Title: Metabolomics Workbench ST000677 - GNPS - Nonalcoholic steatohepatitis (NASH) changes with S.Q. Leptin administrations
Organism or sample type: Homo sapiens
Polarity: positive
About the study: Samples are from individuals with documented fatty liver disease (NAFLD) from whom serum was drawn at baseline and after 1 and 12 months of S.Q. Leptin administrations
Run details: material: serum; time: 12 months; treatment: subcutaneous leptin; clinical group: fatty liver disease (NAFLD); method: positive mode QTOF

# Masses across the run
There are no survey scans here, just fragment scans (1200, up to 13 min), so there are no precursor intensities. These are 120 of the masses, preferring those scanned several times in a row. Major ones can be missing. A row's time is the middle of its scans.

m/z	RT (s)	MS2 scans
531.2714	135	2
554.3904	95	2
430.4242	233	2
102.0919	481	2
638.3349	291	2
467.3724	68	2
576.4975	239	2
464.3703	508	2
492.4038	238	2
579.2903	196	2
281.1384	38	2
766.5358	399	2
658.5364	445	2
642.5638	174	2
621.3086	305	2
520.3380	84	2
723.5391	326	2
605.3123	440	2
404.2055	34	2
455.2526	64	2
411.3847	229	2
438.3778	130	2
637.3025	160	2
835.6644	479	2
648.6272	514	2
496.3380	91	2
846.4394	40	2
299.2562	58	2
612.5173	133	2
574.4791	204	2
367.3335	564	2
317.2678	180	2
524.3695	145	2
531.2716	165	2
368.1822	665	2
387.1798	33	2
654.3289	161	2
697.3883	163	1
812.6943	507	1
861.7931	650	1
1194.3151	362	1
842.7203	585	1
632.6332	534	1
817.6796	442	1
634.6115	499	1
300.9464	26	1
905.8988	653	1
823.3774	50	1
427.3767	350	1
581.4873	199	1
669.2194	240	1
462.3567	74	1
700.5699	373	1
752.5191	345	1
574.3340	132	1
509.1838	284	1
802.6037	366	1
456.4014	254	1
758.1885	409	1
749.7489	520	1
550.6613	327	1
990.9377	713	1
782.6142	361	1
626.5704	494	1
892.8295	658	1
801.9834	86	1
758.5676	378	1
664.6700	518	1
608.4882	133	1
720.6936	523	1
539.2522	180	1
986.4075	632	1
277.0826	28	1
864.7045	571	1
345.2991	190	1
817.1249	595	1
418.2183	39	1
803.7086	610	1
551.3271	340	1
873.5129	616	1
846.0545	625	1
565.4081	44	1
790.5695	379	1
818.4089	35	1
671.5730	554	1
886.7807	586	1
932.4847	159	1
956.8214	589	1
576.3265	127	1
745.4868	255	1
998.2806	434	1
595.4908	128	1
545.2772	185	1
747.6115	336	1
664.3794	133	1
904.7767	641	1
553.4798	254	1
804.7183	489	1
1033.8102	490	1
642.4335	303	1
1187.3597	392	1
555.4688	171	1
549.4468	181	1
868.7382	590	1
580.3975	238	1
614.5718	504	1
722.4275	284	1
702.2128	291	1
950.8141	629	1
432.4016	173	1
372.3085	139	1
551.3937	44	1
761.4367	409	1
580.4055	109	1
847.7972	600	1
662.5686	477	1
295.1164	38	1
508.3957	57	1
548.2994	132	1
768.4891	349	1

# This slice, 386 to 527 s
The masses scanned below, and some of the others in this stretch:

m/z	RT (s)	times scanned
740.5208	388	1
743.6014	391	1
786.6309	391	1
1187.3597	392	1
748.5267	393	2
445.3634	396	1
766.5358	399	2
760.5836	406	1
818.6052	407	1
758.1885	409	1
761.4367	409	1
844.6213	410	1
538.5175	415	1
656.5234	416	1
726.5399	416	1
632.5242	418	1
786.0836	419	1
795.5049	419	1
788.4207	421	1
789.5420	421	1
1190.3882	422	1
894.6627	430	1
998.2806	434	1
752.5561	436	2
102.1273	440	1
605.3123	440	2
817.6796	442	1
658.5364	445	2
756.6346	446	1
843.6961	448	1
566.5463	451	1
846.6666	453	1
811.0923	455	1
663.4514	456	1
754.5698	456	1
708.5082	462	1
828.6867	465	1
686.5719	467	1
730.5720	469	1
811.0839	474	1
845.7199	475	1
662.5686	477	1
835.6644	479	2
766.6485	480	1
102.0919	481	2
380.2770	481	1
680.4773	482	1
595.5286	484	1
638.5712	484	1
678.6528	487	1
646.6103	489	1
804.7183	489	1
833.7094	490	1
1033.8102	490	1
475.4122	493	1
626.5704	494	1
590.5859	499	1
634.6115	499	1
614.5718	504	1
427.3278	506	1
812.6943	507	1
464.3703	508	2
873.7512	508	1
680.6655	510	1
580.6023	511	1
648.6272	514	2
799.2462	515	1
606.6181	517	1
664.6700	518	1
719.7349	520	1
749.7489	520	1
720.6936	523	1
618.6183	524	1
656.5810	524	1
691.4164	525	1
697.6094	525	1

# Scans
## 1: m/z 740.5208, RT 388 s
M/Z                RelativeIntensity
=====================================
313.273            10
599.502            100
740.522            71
Composition C41H75NO8P+; not identified further.
Peak formulas, by exact mass:
- 313.273 = C19H37O3+
- 599.502 = C39H67O4+
- 740.522 = precursor

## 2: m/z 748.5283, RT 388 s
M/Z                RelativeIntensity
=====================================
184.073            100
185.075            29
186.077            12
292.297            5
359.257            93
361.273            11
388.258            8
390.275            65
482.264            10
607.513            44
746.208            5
Composition C43H75NO7P+; not identified further.
Peak formulas, by exact mass:
- 184.073 = C5H15NO4P+
- 359.257 = C23H35O3+
- 361.273 = C23H37O3+
- 388.258 = C20H39NO4P+
- 390.275 = C20H41NO4P+
- 482.264 = C25H41NO6P+

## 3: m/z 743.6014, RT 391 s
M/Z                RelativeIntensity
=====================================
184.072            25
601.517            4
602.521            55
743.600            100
Best ion formula, uncertain: C42H84N2O6P+. A better scan would help confirm this.

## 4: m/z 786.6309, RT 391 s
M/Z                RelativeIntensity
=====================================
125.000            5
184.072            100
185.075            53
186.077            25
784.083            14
Level 4: C45H89NO7P+.
Peak formulas, by exact mass:
- 125.000 = C2H6O4P+
- 184.072 = C5H15NO4P+

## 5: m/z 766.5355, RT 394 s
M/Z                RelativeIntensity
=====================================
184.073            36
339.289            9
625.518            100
Composition C43H77NO8P+; not identified further.
Peak formulas, by exact mass:
- 184.073 = C5H15NO4P+
- 339.289 = C21H39O3+
- 625.518 = C41H69O4+

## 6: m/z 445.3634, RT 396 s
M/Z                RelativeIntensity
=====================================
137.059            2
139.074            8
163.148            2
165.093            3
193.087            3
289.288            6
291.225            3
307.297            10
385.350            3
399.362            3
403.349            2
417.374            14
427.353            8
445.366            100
Composition C29H49O3+; not identified further.
Peak formulas, by exact mass:
- 137.059 = C8H9O2+
- 139.074 = C8H11O2+
- 163.148 = C12H19+
- 193.087 = C11H13O3+
- 289.288 = C21H37+
- 307.297 = C21H39O+
- 399.362 = C28H47O+ (CH2O2 lost)
- 417.374 = C28H49O2+ (CO lost)
- 427.353 = C29H47O2+ (H2O lost)
- 445.366 = precursor

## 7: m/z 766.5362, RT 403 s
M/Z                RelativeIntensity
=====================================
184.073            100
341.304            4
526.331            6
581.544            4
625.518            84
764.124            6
Composition C43H77NO8P+; not identified further. Likely class: Glycerophospholipids.
Peak formulas, by exact mass:
- 184.073 = C5H15NO4P+
- 341.304 = C21H41O3+
- 526.331 = C28H49NO6P+
- 625.518 = C41H69O4+

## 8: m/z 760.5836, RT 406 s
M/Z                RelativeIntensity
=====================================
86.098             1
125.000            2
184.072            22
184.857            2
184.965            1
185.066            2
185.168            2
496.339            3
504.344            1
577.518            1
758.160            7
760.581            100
[M+H]+ of PC 34:1, C42H82NO8P (rule-based lipid annotation). Only the total of carbons and double bonds is known.
Peak formulas, by exact mass:
- 125.000 = C2H6O4P+
- 184.072 = C5H15NO4P+
- 496.339 = C24H51NO7P+
- 504.344 = C26H51NO6P+
- 577.518 = C37H69O4+
- 760.581 = precursor

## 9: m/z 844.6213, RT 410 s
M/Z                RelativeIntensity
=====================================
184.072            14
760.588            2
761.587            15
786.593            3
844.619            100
[M+H]+ of PC O-42:8, C50H86NO7P (rule-based lipid annotation).
Peak formulas, by exact mass:
- 184.072 = C5H15NO4P+
- 761.587 = C46H82O6P+ (C4H5NO lost)
- 786.593 = C48H83O6P+•
- 844.619 = precursor

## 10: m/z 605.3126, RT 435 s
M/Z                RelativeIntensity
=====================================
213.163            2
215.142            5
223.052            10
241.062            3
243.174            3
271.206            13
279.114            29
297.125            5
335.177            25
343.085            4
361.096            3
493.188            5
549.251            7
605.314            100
Tentative: Bis (2,4-di-tert-butylphenyl) pentaerythritol diphosphite (C33H50O6P2, [M+H]+), CC(C)(C)c1cc(C(C)(C)C)ccc1OP1OCC2(COP(Oc3ccc(C(C)(C)C)cc3C(C)(C)C)OC2)CO1, or a close isomer.
Peak formulas, by exact mass:
- 213.163 = C16H21+
- 215.142 = C15H19O+
- 223.052 = C11H12O3P+
- 243.174 = C17H23O+
- 271.206 = C19H27O+
- 335.177 = C19H28O3P+
- 605.314 = precursor

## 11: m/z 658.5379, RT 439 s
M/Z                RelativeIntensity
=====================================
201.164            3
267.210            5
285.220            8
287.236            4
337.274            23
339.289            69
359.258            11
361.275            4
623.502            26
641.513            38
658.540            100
Lipid: DG 38:6 (C41H68O5, [M+NH4]+). Sum composition; the individual chains are not resolved.
Peak formulas, by exact mass:
- 201.164 = C15H21+
- 267.210 = C20H27+
- 285.220 = C20H29O+
- 287.236 = C20H31O+
- 337.274 = C21H37O3+
- 339.289 = C21H39O3+
- 359.258 = C23H35O3+
- 361.275 = C23H37O3+
- 623.502 = C41H67O4+ (H2O + NH3 lost)
- 641.513 = C41H69O5+ (NH3 lost)
- 658.540 = precursor

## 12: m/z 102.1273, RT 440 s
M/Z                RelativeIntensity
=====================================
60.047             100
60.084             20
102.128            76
Best ion formula, uncertain: C6H16N+.

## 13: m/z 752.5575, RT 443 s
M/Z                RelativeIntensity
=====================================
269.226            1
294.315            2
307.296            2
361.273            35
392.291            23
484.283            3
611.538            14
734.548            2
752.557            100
Lipid PE O-38:5 (C43H78NO7P, [M+H]+); chains and positions are not fixed.
Peak formulas, by exact mass:
- 269.226 = C20H29+
- 294.315 = C20H40N+
- 361.273 = C23H37O3+
- 392.291 = C20H43NO4P+
- 484.283 = C25H43NO6P+
- 611.538 = C41H71O3+
- 734.548 = C43H77NO6P+ (H2O lost)
- 752.557 = precursor

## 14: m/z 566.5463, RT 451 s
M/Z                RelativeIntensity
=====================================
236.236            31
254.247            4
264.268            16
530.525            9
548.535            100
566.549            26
Tentatively the lipid Cer 36:1;O2 (C36H71NO3, [M+H]+).
Peak formulas, by exact mass:
- 236.236 = C16H30N+
- 254.247 = C16H32NO+
- 264.268 = C18H34N+
- 548.535 = C36H70NO2+ (H2O lost)
- 566.549 = precursor

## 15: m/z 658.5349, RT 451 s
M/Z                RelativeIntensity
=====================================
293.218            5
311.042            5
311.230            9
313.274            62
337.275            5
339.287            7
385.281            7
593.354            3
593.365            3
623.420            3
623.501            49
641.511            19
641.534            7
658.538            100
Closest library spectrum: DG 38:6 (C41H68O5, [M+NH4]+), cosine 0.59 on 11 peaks; too weak to name it. Mass differences fit NH3 to 641.511.

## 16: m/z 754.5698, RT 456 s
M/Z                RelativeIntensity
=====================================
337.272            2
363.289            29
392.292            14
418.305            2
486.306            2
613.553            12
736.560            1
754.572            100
Tentatively the lipid PE O-38:4 (C43H80NO7P, [M+H]+).
Peak formulas, by exact mass:
- 337.272 = C21H37O3+
- 363.289 = C23H39O3+
- 418.305 = C22H45NO4P+
- 613.553 = C41H73O3+
- 736.560 = C43H79NO6P+ (H2O lost)
- 754.572 = precursor

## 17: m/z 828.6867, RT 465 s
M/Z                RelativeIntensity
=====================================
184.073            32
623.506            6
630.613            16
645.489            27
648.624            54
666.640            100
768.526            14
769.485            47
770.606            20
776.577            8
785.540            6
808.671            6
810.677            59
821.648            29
Mass differences fit H2O to 810.677, C6H12O6 to 648.624.

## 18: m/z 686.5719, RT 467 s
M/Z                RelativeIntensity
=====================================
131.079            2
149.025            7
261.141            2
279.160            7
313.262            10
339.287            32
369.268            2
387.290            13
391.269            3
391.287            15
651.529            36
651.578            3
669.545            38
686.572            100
Best ion formula, uncertain: C43H76NO5+. Likely class: Glycerolipids.
Peak formulas, by exact mass:
- 279.160 = C16H23O4+
- 339.287 = C21H39O3+
- 387.290 = C25H39O3+
- 651.529 = C43H71O4+ (H2O + NH3 lost)
- 669.545 = C43H73O5+ (NH3 lost)
- 686.572 = precursor

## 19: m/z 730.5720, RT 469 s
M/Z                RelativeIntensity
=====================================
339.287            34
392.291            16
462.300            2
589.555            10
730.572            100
Tentatively the lipid PE O-36:2 (C41H80NO7P, [M+H]+).
Peak formulas, by exact mass:
- 339.287 = C21H39O3+
- 462.300 = C23H45NO6P+
- 589.555 = C39H73O3+
- 730.572 = precursor

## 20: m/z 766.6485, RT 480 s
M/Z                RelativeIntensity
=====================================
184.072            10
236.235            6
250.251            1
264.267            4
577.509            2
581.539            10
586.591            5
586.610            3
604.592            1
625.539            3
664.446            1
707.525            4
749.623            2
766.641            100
Mass differences fit NH3 to 749.623, C6H10O5 to 604.592.

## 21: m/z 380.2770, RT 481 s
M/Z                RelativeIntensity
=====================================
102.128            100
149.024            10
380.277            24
Tentative formulas, best first: C22H38NO4+ 0.28. Small ions: 102.128 C6H16N+.

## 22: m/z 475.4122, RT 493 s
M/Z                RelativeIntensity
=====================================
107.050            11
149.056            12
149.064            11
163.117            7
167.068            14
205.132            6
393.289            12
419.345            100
Composition C31H55O3+; not identified further. A better scan would help confirm this.

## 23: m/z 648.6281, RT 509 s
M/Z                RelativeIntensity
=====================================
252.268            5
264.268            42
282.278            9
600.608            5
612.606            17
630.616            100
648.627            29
ceramide; Cer 18:1;O2/24:1; C42H81NO3; [M+H]+. Double-bond positions are not determined.
Peak formulas, by exact mass:
- 252.268 = C17H34N+
- 264.268 = C18H34N+
- 282.278 = C18H36NO+
- 600.608 = C41H78NO+ (CH4O2 lost)
- 612.606 = C42H78NO+ (2 H2O lost)
- 630.616 = C42H80NO2+ (H2O lost)
- 648.627 = precursor

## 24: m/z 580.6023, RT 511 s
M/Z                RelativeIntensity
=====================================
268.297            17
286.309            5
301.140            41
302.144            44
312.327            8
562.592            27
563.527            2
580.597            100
Ion C38H78NO2+, likely [M+H]+ of C38H77NO2; structure open.

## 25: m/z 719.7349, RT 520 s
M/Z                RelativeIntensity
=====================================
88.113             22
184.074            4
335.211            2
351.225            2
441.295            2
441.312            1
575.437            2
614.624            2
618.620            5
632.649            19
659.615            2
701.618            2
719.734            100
Tentative formulas, best first: C47H95N2O2+ 0.31. Small ions: 88.113 C5H14N+.

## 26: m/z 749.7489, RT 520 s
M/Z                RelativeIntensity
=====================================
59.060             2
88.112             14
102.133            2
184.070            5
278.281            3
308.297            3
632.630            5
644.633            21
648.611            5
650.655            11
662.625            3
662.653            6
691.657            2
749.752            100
Tentative formulas, best first: C48H97N2O3+ 0.14. Small ions: 88.112 C5H14N+, 59.060 C2H7N2+.

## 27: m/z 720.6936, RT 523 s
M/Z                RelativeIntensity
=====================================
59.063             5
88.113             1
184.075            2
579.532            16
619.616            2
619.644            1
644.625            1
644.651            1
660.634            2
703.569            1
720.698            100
Best ion formula, uncertain: C48H91NNaO+. A better scan would help confirm this.
Peak formulas, by exact mass:
- 88.113 = C5H14N+
- 579.532 = C38H70NNaO+•
- 720.698 = precursor

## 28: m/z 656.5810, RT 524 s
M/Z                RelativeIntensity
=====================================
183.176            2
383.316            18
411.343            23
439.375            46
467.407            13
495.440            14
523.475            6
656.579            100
triacylglycerol; TG 36:0; C39H74O6; [M+NH4]+. Only the total of carbons and double bonds is known.
Peak formulas, by exact mass:
- 383.316 = C23H43O4+
- 411.343 = C25H47O4+
- 439.375 = C27H51O4+
- 467.407 = C29H55O4+
- 495.440 = C31H59O4+
- 523.475 = C36H61NO+•
- 656.579 = precursor

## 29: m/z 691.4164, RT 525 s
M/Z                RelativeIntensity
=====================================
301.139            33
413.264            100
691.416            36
Best ion formula, uncertain: C40H60NaO8+.
Peak formulas, by exact mass:
- 301.139 = C16H22NaO4+
- 413.264 = C24H38NaO4+
- 691.416 = precursor

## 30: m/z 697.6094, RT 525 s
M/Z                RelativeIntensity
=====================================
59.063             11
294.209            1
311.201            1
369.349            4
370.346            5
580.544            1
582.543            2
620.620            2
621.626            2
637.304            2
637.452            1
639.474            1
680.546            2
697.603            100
Composition C41H81N2O6+; not identified further. This ion alone may not settle the call.
Peak formulas, by exact mass:
- 311.201 = C21H27O2+
- 370.346 = C26H44N+
- 580.544 = C40H70NO+
- 582.543 = C36H72NO4+
- 697.603 = precursor

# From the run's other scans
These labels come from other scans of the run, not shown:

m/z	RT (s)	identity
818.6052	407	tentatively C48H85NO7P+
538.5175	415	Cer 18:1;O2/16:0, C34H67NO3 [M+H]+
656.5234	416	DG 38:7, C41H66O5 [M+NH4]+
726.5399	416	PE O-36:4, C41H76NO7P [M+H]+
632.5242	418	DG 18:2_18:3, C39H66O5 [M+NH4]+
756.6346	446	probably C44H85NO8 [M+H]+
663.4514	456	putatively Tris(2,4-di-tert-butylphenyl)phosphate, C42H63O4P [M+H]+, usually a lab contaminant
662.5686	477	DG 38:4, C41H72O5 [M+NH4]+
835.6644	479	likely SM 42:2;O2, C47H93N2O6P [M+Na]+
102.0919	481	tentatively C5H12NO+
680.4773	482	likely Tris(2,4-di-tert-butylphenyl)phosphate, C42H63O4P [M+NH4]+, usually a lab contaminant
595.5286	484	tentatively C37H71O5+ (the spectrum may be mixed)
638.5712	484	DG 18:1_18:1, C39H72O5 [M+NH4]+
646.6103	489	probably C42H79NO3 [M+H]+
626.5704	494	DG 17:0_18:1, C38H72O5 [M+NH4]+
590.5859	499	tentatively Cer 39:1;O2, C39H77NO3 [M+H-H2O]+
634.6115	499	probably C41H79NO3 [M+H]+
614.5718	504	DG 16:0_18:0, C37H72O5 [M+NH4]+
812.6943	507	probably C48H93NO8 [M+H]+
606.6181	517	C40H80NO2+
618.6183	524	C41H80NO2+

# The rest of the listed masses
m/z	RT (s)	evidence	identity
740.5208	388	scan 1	C41H75NO8P+
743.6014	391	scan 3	tentatively C42H84N2O6P+
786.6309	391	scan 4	C45H89NO7P+
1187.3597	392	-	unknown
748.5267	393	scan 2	C43H75NO7P+
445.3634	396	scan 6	C29H49O3+
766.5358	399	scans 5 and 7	C43H77NO8P+
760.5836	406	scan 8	PC 34:1, C42H82NO8P [M+H]+
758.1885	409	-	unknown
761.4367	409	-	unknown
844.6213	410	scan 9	PC O-42:8, C50H86NO7P [M+H]+
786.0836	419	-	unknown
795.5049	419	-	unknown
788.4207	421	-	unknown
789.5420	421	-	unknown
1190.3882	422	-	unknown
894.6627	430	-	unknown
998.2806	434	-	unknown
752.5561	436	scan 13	PE O-38:5, C43H78NO7P [M+H]+
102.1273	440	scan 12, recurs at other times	tentatively C6H16N+ (perhaps background, or a peak's tail)
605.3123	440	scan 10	tentatively Bis (2,4-di-tert-butylphenyl) pentaerythritol diphosphite or an isomer, C33H50O6P2 [M+H]+, usually a lab contaminant
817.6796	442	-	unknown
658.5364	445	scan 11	DG 38:6, C41H68O5 [M+NH4]+
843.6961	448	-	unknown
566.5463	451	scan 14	tentatively Cer 36:1;O2, C36H71NO3 [M+H]+
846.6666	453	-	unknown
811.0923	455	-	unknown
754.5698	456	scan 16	tentatively PE O-38:4, C43H80NO7P [M+H]+
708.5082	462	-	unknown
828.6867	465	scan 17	unknown
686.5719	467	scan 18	tentatively C43H76NO5+
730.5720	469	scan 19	tentatively PE O-36:2, C41H80NO7P [M+H]+
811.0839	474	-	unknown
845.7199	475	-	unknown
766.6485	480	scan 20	unknown
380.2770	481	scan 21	unknown
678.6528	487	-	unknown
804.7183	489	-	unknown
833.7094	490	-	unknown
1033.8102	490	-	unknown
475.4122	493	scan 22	probably C31H55O3+
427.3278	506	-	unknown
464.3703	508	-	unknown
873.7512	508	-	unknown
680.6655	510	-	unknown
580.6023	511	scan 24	probably C38H77NO2 [M+H]+
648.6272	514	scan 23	Cer 18:1;O2/24:1, C42H81NO3 [M+H]+
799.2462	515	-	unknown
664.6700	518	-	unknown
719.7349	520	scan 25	unknown
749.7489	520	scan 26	unknown
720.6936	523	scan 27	tentatively C48H91NNaO+
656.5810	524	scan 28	TG 36:0, C39H74O6 [M+NH4]+
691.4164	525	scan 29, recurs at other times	tentatively C40H60NaO8+ (perhaps background, or a peak's tail)
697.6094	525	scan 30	probably C41H81N2O6+